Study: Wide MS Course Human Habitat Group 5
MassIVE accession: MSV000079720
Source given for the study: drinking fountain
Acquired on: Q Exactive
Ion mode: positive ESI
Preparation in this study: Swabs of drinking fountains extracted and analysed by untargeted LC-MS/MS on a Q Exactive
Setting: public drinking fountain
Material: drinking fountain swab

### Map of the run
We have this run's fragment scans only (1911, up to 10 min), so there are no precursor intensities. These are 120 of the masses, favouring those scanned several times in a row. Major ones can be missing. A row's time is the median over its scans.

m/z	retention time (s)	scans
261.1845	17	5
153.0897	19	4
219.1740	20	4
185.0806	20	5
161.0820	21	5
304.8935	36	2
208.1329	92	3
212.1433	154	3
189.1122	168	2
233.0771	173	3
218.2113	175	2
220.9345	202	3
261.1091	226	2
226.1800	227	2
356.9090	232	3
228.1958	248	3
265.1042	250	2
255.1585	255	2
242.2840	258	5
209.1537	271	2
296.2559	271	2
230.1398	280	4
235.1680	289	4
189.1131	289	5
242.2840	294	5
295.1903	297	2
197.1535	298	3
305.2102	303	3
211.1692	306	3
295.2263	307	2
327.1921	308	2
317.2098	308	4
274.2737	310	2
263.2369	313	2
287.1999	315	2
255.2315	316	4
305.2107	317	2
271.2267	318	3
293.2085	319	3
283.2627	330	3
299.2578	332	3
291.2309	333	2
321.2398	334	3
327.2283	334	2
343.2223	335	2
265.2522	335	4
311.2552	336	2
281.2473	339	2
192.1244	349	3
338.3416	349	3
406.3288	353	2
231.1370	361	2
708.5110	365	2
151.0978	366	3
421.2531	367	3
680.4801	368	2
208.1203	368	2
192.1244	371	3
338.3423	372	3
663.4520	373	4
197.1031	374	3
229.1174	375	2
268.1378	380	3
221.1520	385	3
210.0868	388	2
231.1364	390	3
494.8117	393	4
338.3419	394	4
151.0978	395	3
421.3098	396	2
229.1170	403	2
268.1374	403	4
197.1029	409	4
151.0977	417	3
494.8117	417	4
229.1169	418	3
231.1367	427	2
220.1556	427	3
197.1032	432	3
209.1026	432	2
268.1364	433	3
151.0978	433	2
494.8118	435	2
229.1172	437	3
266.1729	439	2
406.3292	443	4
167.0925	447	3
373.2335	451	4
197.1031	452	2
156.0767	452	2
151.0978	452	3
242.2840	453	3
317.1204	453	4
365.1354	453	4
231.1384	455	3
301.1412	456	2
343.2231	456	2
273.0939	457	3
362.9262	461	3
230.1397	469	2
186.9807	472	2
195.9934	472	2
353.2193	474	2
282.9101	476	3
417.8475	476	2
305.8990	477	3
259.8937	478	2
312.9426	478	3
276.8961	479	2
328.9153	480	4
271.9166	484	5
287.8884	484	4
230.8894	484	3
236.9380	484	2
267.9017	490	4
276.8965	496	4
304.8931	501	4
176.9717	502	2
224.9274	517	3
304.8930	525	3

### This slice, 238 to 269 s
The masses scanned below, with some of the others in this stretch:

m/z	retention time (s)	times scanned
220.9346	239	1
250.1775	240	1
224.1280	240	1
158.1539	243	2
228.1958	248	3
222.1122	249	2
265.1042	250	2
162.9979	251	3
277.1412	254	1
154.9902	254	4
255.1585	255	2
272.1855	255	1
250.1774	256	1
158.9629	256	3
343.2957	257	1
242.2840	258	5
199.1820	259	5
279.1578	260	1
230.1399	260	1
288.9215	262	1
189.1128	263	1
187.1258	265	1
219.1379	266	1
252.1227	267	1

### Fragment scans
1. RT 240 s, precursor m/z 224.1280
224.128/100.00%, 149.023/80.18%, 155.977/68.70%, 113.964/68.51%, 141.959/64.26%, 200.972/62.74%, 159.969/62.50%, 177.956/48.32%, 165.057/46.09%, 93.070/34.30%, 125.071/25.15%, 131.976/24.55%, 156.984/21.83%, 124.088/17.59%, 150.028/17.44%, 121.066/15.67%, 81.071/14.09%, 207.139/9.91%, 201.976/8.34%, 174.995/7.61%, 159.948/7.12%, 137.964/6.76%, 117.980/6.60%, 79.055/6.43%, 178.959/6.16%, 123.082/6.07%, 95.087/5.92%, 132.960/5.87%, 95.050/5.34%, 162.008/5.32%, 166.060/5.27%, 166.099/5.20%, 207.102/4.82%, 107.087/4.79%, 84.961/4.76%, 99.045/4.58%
Best ion formula, uncertain: C12H18NO3+. This spectrum alone may not be enough to confirm it. Some main peaks are unassigned, so the spectrum may be mixed.

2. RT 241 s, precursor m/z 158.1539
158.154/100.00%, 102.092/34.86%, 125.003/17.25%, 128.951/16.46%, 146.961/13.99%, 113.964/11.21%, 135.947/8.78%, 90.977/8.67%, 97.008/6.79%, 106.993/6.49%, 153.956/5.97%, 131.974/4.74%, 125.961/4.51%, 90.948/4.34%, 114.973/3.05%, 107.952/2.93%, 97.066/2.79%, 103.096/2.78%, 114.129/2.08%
Best ion formula, uncertain: C9H20NO+.

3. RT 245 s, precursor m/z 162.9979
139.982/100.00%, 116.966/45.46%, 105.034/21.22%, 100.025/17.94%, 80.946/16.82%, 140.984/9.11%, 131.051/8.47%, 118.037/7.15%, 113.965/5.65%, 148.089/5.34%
Reads as inorganic or metal-containing ion.

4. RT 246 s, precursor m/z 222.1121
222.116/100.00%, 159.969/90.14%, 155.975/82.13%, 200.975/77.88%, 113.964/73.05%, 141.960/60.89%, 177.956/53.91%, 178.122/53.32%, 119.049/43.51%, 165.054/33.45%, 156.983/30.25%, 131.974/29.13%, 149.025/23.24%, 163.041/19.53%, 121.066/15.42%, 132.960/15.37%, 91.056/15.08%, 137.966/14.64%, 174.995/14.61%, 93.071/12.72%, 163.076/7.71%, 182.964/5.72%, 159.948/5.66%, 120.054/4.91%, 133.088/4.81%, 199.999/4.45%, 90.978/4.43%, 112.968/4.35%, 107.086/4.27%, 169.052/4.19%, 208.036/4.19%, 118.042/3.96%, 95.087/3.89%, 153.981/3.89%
Neutral losses: CO2 to 178.122, C5H7NO3 to 93.071. Small ions: 93.071 C7H9+. No confident formula. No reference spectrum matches.

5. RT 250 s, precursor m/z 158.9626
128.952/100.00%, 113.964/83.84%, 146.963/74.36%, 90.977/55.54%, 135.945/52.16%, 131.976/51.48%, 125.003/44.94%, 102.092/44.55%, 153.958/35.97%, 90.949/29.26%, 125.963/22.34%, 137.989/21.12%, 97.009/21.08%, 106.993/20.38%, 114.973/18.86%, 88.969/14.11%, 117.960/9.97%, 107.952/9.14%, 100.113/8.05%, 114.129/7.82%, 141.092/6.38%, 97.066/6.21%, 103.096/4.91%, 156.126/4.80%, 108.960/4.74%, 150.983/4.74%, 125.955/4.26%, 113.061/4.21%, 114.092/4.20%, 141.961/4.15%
Reads as salt cluster ion.

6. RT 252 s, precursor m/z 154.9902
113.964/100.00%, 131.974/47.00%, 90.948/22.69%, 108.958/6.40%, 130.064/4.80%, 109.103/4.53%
Reads as inorganic or metal-containing ion.

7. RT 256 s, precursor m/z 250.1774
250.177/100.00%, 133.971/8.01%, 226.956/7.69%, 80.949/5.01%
Ion formula C13H25NNaO2+; adduct and structure open. Another ion of the same compound would help confirm this.

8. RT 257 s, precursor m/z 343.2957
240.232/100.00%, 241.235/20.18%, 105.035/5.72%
Ion formula C19H39N2O3+; adduct and structure open. A better scan would help confirm this.

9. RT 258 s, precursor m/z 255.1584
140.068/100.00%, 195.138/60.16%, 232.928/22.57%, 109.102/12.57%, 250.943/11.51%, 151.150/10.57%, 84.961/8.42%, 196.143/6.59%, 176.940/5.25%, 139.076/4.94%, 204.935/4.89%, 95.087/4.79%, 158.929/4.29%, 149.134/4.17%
Likely formula C14H22O4 ([M+H]+, ion C14H23O4+). Some main peaks are unassigned, so the spectrum may be mixed.

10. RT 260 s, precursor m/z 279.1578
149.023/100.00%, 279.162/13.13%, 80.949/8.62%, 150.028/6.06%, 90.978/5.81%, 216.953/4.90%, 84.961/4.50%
Tentatively Dibutyl phthalate, CCCCOC(=O)c1ccccc1C(=O)OCCCC or a related isomer (C16H22O4, [M+H]+). Likely class: Benzene and substituted derivatives. A better scan would help confirm this.
Peaks:
- m/z 149.023 C8H5O3+
- m/z 279.162 precursor

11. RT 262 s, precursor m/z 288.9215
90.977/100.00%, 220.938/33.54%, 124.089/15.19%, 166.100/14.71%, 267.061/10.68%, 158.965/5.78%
Reads as inorganic or metal-containing ion.

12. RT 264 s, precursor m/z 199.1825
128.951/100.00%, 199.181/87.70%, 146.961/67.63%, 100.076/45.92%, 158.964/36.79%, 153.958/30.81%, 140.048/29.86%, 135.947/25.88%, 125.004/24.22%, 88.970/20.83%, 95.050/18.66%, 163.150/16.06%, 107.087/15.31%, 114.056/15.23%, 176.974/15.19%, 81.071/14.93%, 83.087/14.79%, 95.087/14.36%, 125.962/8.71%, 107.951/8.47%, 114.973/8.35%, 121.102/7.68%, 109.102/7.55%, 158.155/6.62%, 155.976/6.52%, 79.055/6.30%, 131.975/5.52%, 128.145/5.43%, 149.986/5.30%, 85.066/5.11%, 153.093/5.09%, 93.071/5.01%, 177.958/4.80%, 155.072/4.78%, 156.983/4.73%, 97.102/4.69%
Small ions: 158.155 C9H20NO+, 100.076 C5H10NO+. No confident formula. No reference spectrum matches.

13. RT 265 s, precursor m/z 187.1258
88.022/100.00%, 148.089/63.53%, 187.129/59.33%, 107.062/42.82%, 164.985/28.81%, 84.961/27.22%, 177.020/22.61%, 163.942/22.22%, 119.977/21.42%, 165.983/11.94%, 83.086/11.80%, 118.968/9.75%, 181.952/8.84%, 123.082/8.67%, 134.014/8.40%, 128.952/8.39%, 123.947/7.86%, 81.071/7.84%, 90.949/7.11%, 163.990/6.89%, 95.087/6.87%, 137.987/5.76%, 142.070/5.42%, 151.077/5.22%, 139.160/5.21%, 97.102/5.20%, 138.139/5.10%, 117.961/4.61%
Small ions: 97.102 C7H13+, 83.086 C6H11+. No confident formula. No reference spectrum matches.

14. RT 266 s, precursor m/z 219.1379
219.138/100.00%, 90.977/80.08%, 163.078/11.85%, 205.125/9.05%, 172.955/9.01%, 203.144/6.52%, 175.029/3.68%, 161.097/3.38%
Best ion formula, uncertain: C14H19O2+. This spectrum alone may not be enough to confirm it.

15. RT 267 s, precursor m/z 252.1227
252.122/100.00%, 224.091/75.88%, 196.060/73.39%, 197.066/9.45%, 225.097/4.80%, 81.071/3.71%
Ion formula C13H18NO4+; adduct and structure open.

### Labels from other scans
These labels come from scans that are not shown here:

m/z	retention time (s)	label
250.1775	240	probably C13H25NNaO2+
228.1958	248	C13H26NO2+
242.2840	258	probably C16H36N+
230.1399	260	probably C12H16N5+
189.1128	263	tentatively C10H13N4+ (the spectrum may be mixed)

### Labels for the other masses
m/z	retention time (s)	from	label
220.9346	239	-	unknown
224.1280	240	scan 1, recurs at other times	tentatively C12H18NO3+ (the spectrum may be mixed) (perhaps background, or a peak's tail)
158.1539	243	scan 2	tentatively C9H20NO+
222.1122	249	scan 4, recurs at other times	unknown (perhaps background, or a peak's tail)
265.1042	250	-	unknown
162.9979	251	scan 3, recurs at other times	probably an inorganic or metal-containing ion (perhaps background, or a peak's tail)
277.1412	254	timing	probably [M+Na]+ of the molecule that gives 255.1585 (C14H22O4)
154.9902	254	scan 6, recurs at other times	probably an inorganic or metal-containing ion (perhaps background, or a peak's tail)
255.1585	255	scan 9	probably C14H22O4 [M+H]+ (the spectrum may be mixed)
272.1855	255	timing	probably [M+NH4]+ of the molecule that gives 255.1585 (C14H22O4)
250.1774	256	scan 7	probably C13H25NNaO2+
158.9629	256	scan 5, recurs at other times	probably a salt cluster ion (perhaps background, or a peak's tail)
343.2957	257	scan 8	probably C19H39N2O3+
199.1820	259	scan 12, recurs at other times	unknown (perhaps background, or a peak's tail)
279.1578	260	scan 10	tentatively Dibutyl phthalate or an isomer, C16H22O4 [M+H]+, usually a lab contaminant
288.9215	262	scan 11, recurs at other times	probably an inorganic or metal-containing ion (perhaps background, or a peak's tail)
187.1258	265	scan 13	unknown
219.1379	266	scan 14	tentatively C14H19O2+
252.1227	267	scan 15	probably C13H18NO4+

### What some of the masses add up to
- At 255 s, 3 masses probably come from one molecule, C14H22O4: 255.1585 [M+H]+, 277.1412 [M+Na]+ and 272.1855 [M+NH4]+.